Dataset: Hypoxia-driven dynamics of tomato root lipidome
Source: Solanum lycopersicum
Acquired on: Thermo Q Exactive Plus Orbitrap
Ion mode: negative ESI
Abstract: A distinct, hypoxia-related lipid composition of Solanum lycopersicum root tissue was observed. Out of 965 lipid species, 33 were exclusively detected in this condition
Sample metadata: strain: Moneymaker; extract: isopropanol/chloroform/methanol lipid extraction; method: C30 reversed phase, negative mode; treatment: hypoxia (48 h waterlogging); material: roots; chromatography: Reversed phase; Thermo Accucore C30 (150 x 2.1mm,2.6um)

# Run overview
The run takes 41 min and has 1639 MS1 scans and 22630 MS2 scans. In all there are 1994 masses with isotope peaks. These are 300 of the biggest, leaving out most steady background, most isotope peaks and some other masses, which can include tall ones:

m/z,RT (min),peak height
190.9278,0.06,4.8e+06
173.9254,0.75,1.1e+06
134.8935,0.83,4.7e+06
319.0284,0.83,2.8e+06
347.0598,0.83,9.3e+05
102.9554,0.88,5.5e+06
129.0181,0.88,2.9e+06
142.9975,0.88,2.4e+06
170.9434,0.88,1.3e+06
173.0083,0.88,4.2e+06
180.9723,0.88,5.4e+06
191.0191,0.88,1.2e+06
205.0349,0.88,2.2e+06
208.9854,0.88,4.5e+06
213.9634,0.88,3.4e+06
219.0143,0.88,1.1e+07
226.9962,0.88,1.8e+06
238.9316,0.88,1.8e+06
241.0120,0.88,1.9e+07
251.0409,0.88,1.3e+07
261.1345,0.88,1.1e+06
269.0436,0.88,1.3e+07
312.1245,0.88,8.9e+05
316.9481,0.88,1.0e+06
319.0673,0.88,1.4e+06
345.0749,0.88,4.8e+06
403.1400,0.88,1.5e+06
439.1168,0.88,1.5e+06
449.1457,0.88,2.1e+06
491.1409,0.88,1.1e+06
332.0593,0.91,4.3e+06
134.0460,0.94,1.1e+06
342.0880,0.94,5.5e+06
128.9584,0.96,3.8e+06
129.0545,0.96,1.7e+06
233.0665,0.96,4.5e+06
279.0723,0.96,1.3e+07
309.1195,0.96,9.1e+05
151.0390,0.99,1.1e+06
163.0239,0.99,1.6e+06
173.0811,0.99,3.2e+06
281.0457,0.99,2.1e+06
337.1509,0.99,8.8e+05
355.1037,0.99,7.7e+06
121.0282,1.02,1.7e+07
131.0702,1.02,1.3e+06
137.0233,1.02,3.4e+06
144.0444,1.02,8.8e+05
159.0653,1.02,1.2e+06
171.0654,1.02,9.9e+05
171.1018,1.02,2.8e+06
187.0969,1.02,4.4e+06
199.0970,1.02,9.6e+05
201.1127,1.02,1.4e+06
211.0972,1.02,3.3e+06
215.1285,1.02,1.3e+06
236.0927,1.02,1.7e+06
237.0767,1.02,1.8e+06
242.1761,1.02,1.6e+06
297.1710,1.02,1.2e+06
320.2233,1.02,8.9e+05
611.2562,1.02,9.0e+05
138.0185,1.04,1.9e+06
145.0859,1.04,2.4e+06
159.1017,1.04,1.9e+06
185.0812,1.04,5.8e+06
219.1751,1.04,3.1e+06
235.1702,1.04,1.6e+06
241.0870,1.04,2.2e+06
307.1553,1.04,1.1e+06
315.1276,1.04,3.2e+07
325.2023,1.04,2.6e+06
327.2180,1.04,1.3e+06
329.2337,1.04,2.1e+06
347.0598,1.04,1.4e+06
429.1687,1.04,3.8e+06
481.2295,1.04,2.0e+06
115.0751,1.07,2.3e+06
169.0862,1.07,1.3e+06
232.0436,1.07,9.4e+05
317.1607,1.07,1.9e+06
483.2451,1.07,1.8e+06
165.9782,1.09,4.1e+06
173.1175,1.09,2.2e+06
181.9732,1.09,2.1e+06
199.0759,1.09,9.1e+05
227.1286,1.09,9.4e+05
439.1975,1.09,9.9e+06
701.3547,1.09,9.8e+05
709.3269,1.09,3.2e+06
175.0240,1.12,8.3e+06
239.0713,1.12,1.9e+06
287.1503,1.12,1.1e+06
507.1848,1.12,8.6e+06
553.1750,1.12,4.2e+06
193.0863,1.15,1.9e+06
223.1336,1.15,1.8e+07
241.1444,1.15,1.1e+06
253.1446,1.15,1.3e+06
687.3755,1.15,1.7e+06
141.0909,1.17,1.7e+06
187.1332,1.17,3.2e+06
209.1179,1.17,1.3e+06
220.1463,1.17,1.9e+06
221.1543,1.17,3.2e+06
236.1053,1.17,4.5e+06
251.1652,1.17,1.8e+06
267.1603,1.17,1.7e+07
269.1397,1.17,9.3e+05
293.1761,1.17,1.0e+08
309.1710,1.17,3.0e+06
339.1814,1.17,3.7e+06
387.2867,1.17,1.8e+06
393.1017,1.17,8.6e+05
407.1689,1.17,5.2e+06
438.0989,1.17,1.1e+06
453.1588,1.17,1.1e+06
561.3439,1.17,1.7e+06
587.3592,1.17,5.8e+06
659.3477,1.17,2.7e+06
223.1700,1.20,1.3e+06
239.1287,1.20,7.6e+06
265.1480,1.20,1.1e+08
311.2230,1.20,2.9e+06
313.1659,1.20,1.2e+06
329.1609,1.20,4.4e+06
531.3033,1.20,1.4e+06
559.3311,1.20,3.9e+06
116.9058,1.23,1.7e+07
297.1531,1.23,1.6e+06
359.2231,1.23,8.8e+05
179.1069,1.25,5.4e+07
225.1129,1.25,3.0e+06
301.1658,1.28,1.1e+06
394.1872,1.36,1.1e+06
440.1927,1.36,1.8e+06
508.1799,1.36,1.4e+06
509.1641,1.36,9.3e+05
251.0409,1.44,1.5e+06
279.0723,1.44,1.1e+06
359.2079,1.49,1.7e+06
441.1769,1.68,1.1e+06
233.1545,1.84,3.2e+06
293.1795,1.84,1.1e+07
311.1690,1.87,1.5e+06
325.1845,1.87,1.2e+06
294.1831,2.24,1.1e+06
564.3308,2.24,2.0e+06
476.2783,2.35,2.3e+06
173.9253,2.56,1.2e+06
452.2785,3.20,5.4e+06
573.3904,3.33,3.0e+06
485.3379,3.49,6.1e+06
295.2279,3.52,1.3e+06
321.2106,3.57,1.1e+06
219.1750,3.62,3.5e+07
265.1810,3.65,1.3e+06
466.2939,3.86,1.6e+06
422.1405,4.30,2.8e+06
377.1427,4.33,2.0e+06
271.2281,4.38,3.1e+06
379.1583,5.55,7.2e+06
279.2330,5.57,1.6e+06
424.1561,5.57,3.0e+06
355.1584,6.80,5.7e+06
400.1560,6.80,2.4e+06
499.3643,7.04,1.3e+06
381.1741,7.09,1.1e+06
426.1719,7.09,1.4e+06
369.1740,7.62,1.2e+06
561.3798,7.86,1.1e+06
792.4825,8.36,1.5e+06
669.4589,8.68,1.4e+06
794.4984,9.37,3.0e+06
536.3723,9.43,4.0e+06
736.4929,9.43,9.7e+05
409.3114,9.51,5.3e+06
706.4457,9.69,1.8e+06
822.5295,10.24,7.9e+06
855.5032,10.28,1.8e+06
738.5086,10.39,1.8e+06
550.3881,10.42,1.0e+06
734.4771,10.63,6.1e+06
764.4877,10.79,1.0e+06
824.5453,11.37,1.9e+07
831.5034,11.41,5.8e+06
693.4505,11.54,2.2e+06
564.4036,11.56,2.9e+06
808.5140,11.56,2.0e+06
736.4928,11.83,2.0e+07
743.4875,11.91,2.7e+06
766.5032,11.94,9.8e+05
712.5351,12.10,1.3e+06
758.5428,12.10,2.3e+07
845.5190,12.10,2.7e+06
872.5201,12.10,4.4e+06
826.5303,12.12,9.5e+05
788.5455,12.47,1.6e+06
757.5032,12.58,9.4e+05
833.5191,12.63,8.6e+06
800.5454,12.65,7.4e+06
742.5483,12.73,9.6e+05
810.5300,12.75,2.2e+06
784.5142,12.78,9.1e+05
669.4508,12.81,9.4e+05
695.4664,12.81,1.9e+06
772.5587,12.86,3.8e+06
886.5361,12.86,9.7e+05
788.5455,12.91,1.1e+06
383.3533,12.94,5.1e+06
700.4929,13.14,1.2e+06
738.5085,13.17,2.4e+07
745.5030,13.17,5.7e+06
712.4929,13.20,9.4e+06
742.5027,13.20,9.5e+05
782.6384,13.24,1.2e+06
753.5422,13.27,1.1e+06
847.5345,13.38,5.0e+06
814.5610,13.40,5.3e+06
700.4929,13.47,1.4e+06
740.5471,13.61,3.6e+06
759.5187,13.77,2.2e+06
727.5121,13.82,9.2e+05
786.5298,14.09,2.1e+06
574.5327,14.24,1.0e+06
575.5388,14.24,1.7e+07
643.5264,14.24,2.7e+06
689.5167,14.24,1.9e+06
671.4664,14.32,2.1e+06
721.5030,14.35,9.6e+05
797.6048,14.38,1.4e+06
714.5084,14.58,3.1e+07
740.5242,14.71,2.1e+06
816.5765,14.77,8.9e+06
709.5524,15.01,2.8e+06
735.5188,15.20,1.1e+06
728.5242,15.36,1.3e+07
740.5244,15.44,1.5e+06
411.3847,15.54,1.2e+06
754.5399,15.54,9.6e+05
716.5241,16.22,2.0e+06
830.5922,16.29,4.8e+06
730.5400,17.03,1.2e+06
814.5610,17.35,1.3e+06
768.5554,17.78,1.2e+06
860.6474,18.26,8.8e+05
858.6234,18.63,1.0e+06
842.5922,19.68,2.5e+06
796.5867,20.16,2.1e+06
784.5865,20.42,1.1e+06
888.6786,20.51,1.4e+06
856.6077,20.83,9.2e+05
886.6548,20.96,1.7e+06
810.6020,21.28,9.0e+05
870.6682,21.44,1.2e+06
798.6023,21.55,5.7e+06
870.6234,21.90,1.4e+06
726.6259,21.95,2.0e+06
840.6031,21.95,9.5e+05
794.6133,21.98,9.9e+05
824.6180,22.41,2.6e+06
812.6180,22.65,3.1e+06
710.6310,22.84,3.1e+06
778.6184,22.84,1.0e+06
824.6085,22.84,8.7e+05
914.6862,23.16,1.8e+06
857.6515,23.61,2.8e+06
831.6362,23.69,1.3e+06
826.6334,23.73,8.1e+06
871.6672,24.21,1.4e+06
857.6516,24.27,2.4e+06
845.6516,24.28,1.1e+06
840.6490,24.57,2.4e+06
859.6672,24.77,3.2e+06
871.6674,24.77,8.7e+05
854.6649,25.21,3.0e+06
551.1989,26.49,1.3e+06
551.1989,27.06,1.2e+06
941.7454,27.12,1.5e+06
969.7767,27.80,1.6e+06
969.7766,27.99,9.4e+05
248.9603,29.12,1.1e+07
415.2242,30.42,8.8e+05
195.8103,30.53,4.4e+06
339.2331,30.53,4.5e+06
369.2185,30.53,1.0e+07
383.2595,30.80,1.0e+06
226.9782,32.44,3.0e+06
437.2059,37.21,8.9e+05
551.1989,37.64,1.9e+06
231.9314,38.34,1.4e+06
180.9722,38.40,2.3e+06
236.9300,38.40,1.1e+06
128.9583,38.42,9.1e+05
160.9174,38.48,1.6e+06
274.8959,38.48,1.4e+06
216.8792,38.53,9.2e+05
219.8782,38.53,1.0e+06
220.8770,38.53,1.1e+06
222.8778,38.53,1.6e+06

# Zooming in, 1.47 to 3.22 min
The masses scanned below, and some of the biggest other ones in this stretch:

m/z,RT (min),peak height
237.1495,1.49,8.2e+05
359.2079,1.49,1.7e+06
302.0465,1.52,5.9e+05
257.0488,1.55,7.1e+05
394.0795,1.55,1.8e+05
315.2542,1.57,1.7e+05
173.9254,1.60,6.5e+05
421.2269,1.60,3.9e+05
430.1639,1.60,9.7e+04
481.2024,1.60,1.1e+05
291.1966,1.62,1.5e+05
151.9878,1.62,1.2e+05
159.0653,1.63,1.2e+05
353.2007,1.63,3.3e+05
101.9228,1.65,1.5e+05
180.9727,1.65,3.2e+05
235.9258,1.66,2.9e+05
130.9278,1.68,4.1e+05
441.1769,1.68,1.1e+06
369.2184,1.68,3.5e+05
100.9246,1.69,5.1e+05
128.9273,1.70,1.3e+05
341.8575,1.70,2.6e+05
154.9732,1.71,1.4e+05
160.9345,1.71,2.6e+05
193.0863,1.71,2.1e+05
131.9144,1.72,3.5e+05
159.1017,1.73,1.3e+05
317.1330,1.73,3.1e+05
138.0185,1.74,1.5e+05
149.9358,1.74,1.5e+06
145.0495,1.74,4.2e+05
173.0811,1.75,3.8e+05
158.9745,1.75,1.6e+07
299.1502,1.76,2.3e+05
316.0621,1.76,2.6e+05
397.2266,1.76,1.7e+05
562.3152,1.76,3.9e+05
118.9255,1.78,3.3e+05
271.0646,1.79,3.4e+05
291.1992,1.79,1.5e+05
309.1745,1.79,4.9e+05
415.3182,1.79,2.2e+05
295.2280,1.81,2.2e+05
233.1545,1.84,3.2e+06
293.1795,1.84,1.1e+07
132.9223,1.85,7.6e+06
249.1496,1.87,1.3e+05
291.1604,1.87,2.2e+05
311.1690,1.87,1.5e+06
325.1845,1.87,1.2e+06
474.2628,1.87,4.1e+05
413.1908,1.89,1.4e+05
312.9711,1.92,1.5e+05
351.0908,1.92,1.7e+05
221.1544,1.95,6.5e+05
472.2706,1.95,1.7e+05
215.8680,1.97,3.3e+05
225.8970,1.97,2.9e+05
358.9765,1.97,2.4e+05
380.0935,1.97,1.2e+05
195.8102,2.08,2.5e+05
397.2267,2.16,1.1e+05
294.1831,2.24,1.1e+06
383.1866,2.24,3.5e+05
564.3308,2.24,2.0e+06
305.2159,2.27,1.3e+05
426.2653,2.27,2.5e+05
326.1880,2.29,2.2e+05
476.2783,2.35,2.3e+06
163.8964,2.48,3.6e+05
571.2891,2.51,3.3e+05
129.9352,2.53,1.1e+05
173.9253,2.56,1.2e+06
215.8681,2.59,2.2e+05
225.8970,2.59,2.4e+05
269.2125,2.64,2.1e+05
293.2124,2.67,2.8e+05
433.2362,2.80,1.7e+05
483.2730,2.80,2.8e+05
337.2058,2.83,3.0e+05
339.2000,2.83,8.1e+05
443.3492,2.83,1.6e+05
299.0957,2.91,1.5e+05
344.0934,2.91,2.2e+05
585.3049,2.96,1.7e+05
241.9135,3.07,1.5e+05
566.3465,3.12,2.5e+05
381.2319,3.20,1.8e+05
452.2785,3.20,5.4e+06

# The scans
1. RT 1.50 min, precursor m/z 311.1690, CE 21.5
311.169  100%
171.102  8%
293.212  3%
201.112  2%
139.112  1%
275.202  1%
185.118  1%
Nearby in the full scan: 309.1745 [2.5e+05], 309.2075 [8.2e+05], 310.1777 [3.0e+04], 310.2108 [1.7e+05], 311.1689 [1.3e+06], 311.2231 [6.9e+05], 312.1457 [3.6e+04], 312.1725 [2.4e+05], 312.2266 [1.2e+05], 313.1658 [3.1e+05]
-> Ion formula probably C17H27O3S-. This scan alone may not settle the call.

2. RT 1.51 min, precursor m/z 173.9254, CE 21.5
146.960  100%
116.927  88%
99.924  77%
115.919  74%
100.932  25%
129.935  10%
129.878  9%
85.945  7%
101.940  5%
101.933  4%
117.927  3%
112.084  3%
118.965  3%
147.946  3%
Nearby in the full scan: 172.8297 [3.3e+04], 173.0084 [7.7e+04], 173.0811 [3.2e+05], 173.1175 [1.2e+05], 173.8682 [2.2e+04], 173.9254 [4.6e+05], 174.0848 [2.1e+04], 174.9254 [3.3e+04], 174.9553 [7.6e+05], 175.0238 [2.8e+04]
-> Reads as inorganic or metal-containing ion.

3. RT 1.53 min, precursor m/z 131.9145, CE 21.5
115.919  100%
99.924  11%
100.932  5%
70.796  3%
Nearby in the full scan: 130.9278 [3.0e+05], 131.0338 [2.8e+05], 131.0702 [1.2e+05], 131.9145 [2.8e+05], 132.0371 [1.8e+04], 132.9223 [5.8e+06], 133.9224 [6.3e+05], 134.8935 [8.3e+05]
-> Reads as inorganic or metal-containing ion. This scan alone may not settle the call.

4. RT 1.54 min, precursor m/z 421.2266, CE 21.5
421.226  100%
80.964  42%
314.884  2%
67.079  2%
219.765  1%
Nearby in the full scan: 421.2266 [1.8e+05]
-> Ion formula probably C20H37O7S-.

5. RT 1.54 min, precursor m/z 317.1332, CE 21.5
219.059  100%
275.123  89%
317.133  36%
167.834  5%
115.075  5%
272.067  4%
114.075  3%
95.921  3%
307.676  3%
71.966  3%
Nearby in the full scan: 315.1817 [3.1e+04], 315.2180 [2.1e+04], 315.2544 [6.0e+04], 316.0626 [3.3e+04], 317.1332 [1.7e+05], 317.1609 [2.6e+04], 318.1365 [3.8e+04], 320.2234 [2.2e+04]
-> Likely formula C17H22N2O2S ([M-H]-, ion C17H21N2O2S-).
Fragment ions: 219.059 = C11H11N2OS- (loss of C6H10O); 275.123 = C15H19N2OS- (loss of C2H2O); 317.133 = C17H21N2O2S- (precursor)

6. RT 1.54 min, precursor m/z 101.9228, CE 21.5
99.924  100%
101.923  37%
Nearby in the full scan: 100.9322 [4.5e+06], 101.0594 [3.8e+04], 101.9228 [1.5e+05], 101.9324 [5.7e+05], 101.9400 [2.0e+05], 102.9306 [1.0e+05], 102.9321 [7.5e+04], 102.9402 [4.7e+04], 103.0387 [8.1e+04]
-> Reads as inorganic or metal-containing ion. This scan alone may not settle the call. The spectrum may be mixed.

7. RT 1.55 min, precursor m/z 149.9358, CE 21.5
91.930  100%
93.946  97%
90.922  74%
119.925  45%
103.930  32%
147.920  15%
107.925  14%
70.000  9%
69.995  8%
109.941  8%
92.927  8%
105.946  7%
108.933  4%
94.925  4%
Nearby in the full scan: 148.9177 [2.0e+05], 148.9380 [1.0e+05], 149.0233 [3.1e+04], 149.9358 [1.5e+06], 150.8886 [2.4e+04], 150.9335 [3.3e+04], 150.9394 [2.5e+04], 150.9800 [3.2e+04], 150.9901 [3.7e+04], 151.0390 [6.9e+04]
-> Reads as inorganic or metal-containing ion.

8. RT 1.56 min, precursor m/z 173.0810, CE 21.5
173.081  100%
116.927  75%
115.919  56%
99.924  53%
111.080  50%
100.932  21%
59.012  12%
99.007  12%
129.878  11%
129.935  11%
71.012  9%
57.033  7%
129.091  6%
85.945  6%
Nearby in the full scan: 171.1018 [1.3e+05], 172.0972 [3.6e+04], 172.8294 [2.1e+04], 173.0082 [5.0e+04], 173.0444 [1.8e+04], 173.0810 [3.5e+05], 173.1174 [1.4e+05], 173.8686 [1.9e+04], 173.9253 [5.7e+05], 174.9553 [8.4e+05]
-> Reads as inorganic or metal-containing ion.

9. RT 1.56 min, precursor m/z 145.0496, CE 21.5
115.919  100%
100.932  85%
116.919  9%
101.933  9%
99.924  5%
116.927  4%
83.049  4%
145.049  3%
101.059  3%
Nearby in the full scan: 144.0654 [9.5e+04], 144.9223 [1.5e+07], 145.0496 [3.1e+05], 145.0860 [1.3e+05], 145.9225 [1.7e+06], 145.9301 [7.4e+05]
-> Reads as inorganic or metal-containing ion. The spectrum may be mixed.

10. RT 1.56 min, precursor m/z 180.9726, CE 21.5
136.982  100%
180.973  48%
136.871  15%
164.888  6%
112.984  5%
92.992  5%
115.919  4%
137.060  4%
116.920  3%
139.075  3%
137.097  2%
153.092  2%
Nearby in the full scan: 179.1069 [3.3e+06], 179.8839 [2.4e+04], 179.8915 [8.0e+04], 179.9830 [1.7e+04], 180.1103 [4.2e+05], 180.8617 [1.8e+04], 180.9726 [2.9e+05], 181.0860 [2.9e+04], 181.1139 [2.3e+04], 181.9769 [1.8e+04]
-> Reads as inorganic or metal-containing ion.

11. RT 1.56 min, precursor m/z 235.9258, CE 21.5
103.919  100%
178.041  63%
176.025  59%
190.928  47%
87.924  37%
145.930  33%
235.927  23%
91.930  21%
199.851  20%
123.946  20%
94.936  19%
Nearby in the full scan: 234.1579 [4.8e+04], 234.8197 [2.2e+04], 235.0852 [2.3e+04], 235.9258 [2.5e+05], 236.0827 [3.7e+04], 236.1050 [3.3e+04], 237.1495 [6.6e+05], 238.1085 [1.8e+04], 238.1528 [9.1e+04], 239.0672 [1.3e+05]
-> Reads as inorganic or metal-containing ion.

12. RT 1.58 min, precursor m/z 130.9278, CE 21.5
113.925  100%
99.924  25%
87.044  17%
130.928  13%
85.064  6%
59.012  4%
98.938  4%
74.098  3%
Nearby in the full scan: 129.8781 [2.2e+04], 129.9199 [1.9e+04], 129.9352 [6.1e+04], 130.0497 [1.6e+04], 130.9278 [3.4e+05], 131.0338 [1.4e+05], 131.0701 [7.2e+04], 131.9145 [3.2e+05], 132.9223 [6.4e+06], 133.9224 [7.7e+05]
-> Reads as inorganic or metal-containing ion.

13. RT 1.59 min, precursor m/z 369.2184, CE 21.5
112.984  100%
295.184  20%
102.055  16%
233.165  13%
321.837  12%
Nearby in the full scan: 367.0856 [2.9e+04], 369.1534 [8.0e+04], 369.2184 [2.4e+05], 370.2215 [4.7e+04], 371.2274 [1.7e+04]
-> Ion formula probably C22H29N2O3-. This scan alone may not settle the call. Much of the strong signal is not assigned to this ion.

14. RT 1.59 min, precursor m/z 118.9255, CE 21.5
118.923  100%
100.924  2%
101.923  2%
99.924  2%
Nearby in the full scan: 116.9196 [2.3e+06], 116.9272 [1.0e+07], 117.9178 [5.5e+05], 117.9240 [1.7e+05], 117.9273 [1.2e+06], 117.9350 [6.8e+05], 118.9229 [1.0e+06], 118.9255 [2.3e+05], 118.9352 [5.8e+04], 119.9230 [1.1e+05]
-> Reads as inorganic or metal-containing ion.

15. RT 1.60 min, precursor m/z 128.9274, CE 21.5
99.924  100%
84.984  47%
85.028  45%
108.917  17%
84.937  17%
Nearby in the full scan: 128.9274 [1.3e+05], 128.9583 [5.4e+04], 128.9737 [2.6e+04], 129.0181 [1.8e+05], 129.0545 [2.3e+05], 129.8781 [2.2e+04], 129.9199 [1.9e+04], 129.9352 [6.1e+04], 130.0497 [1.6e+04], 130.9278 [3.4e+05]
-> Reads as inorganic or metal-containing ion. The spectrum may be mixed.

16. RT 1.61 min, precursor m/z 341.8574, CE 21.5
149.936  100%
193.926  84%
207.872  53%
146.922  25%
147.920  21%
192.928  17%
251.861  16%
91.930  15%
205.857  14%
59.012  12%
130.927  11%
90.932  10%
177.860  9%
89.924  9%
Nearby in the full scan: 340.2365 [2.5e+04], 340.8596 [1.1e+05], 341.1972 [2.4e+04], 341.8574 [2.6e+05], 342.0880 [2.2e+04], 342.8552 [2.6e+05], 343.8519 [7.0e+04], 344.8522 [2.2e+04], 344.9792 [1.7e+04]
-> Reads as inorganic or metal-containing ion.

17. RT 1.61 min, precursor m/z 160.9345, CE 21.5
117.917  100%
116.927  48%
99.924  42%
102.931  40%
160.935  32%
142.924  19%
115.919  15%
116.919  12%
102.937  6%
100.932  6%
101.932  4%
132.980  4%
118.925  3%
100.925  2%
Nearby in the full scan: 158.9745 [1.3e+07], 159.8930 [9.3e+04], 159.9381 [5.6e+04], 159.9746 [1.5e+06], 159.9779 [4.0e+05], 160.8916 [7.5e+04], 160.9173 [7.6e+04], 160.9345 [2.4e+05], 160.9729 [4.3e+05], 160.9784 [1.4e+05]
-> Reads as inorganic or metal-containing ion. The spectrum may be mixed.

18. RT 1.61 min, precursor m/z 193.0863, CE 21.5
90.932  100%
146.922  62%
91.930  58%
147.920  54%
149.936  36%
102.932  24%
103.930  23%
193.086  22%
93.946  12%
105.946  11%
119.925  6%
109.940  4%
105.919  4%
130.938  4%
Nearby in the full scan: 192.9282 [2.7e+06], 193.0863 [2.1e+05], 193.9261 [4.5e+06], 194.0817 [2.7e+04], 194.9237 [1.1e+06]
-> Reads as inorganic or metal-containing ion. The spectrum may be mixed.

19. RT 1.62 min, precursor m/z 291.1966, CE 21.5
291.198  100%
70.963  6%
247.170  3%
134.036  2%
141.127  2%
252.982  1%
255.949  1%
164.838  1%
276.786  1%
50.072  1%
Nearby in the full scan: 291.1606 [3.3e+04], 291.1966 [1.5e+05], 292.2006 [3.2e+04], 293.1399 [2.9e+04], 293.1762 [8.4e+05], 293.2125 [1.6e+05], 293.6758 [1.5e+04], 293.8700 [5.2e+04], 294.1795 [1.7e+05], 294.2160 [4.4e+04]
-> Ion formula probably C18H27O3-. This scan alone may not settle the call.

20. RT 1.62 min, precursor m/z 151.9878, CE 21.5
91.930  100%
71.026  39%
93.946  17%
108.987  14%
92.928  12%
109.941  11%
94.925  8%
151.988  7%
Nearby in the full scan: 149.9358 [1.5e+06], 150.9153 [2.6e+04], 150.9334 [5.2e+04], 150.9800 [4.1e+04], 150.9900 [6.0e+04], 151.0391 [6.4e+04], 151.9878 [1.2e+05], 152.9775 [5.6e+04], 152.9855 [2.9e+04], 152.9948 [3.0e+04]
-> Reads as inorganic or metal-containing ion.

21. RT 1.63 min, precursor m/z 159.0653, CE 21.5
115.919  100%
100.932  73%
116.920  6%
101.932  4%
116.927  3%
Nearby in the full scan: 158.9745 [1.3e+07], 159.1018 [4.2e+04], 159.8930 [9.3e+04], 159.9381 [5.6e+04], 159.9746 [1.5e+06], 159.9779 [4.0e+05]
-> Reads as inorganic or metal-containing ion. The spectrum may be mixed.

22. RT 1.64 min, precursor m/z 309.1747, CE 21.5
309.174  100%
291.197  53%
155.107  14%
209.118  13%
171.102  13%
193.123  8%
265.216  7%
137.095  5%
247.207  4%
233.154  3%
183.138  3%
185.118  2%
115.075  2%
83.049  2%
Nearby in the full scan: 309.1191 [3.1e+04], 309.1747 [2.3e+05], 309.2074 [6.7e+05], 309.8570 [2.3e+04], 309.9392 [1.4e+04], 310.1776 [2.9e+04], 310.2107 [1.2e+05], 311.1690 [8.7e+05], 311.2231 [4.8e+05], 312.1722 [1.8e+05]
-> Ion formula probably C14H29O5S-. The call may need more than this one scan. The spectrum may be mixed.

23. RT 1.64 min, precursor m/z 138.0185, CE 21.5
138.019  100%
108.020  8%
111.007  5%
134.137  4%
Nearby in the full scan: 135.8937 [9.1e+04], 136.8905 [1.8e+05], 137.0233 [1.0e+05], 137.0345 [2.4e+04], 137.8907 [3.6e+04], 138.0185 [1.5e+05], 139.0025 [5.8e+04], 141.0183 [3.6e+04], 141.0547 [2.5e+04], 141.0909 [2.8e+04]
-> Reads as inorganic or metal-containing ion. This scan alone may not settle the call.

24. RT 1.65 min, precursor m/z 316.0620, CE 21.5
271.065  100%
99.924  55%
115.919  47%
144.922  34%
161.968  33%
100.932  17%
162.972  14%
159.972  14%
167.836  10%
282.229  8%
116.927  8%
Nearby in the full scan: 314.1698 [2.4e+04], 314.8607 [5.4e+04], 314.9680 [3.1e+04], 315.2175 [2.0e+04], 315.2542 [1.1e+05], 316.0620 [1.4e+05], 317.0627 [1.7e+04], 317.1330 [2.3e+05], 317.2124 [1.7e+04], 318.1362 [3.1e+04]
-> Reads as inorganic or metal-containing ion.

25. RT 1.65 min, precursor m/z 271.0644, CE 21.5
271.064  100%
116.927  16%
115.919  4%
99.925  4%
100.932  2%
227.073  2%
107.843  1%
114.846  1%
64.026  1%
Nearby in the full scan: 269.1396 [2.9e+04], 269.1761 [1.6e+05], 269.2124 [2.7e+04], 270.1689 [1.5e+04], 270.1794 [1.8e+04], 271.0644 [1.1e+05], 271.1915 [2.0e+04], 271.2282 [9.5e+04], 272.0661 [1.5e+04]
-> Reads as inorganic or metal-containing ion. The spectrum may be mixed.

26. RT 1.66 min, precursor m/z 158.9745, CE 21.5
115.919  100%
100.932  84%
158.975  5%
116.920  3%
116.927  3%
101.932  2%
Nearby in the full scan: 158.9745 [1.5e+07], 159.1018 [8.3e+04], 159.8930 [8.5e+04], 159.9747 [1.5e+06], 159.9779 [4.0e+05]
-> Reads as inorganic or metal-containing ion.

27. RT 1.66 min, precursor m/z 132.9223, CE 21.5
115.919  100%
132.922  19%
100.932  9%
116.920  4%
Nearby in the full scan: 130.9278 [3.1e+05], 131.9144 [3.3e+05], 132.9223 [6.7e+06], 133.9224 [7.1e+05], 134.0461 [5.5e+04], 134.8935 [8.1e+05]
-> Reads as inorganic or metal-containing ion. This scan alone may not settle the call.

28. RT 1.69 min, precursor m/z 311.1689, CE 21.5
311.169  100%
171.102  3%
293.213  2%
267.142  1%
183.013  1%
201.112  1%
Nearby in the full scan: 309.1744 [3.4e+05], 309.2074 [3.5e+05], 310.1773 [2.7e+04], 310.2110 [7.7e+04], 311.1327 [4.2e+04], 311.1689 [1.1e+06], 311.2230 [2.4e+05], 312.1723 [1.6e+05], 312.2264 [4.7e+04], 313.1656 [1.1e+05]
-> Likely formula C17H28O3S ([M-H]-, ion C17H27O3S-).
Fragment ions: 171.102 = C9H15O3- (loss of C8H12S); 183.013 = C8H7O3S- (loss of C9H20); 267.142 = C15H23O2S- (loss of C2H4O); 311.169 = C17H27O3S- (precursor)

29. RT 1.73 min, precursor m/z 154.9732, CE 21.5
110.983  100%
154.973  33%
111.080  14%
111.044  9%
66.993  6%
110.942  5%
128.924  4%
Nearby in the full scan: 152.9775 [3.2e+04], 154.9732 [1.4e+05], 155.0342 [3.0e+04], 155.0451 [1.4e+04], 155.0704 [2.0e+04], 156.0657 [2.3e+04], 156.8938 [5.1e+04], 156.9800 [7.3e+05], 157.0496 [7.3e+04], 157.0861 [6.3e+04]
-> Reads as inorganic or metal-containing ion.

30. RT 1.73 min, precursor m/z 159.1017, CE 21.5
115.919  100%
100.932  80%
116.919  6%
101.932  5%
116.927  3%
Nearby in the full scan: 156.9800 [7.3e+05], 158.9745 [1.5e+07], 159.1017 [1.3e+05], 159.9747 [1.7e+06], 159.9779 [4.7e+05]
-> Reads as inorganic or metal-containing ion. The spectrum may be mixed.

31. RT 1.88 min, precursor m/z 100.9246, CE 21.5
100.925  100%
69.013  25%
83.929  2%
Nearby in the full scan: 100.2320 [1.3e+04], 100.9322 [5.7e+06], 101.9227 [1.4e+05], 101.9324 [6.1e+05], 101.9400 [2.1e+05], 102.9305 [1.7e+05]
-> Reads as inorganic or metal-containing ion. This scan alone may not settle the call. The spectrum may be mixed.

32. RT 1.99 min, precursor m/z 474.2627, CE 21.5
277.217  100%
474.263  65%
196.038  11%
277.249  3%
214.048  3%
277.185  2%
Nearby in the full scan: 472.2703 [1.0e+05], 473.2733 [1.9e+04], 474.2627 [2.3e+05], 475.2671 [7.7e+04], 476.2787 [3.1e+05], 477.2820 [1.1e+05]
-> LPE 18:3, C23H42NO7P, [M-H]-; lysophosphatidylethanolamine by its class-specific fragments. The chain is known only by its carbons and double bonds.
Fragment ions: 196.038 = C5H11NO5P-; 277.217 = C18H29O2- (loss of C5H12NO5P); 474.263 = C23H41NO7P- (precursor)

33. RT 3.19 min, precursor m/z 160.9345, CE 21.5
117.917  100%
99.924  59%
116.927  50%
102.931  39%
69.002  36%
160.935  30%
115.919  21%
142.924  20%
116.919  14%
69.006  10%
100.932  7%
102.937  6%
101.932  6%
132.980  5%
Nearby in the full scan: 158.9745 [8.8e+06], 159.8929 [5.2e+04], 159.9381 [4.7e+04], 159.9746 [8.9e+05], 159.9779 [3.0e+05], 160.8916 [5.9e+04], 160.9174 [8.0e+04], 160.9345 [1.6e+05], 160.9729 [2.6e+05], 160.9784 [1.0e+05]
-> Reads as inorganic or metal-containing ion. The spectrum may be mixed.

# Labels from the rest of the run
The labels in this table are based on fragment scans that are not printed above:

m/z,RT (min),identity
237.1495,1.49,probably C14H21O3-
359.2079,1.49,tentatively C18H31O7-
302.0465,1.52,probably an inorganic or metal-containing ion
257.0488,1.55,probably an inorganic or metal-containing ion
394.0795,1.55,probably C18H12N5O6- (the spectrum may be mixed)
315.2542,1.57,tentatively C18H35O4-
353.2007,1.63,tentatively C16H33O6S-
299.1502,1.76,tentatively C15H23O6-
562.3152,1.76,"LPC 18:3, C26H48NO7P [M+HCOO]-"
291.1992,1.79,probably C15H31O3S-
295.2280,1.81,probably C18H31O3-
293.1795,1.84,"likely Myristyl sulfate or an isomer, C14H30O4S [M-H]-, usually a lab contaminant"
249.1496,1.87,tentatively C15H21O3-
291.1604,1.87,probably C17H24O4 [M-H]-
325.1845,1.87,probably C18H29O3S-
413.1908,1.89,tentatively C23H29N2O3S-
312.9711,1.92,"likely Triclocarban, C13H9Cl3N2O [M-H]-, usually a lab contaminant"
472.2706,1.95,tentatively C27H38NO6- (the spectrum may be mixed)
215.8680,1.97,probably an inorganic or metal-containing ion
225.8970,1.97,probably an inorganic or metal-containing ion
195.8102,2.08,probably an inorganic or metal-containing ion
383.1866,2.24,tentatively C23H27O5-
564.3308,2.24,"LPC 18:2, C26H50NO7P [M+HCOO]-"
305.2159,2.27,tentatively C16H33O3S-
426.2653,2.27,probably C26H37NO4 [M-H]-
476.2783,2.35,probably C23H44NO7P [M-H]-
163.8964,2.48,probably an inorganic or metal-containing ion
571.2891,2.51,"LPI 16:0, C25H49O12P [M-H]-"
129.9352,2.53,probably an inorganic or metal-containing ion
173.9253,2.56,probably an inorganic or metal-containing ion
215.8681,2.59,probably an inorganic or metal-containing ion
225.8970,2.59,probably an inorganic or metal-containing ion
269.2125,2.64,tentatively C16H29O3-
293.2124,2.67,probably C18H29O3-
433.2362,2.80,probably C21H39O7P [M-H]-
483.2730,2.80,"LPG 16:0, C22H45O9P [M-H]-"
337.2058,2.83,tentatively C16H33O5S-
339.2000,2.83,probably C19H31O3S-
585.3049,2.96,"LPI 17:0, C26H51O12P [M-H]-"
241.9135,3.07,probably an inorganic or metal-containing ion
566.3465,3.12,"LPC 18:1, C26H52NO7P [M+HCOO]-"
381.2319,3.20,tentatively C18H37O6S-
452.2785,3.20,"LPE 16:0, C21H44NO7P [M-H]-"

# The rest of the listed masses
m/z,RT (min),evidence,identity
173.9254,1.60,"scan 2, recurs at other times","probably an inorganic or metal-containing ion (perhaps background, or a peak's tail)"
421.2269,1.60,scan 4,tentatively C20H37O7S-
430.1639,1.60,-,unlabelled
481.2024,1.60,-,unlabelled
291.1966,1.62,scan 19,tentatively C18H27O3-
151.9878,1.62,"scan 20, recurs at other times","probably an inorganic or metal-containing ion (perhaps background, or a peak's tail)"
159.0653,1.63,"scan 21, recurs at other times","probably an inorganic or metal-containing ion (perhaps background, or a peak's tail)"
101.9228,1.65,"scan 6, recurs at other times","probably an inorganic or metal-containing ion (perhaps background, or a peak's tail)"
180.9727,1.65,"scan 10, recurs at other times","probably an inorganic or metal-containing ion (perhaps background, or a peak's tail)"
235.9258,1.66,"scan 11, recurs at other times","probably an inorganic or metal-containing ion (perhaps background, or a peak's tail)"
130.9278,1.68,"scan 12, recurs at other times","probably an inorganic or metal-containing ion (perhaps background, or a peak's tail)"
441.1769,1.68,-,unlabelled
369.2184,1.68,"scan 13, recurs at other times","tentatively C22H29N2O3- (the spectrum may be mixed) (perhaps background, or a peak's tail)"
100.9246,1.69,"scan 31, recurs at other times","probably an inorganic or metal-containing ion (perhaps background, or a peak's tail)"
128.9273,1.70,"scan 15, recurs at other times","probably an inorganic or metal-containing ion (perhaps background, or a peak's tail)"
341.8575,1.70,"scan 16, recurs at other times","probably an inorganic or metal-containing ion (perhaps background, or a peak's tail)"
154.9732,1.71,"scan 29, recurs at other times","probably an inorganic or metal-containing ion (perhaps background, or a peak's tail)"
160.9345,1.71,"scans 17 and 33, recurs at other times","probably an inorganic or metal-containing ion (perhaps background, or a peak's tail)"
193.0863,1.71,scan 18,probably an inorganic or metal-containing ion
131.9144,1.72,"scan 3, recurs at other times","probably an inorganic or metal-containing ion (perhaps background, or a peak's tail)"
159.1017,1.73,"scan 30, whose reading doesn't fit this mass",unlabelled
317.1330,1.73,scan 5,probably C17H22N2O2S [M-H]-
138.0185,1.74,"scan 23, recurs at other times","probably an inorganic or metal-containing ion (perhaps background, or a peak's tail)"
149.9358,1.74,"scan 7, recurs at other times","probably an inorganic or metal-containing ion (perhaps background, or a peak's tail)"
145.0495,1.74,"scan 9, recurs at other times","probably an inorganic or metal-containing ion (perhaps background, or a peak's tail)"
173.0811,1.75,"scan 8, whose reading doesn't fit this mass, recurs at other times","unlabelled (perhaps background, or a peak's tail)"
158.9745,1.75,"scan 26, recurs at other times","probably an inorganic or metal-containing ion (perhaps background, or a peak's tail)"
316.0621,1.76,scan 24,probably an inorganic or metal-containing ion
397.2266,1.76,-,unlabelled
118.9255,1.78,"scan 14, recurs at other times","probably an inorganic or metal-containing ion (perhaps background, or a peak's tail)"
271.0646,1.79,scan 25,probably an inorganic or metal-containing ion
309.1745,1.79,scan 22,tentatively C14H29O5S- (the spectrum may be mixed)
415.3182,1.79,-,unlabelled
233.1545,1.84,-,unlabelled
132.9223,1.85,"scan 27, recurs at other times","probably an inorganic or metal-containing ion (perhaps background, or a peak's tail)"
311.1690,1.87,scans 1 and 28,probably C17H28O3S [M-H]-
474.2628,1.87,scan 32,"LPE 18:3, C23H42NO7P [M-H]-"
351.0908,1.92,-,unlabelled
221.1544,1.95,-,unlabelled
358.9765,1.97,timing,"probably [M+HCOO]- of the molecule that gives 312.9711 (likely Triclocarban), usually a lab contaminant"
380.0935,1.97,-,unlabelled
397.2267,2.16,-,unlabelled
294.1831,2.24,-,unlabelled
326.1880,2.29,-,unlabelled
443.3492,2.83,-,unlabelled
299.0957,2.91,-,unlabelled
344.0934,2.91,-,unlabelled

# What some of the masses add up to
- At 1.92 min, 2 masses probably come from one molecule, likely Triclocarban (C13H9Cl3N2O), usually a lab contaminant: 312.9711 [M-H]- and 358.9765 [M+HCOO]-.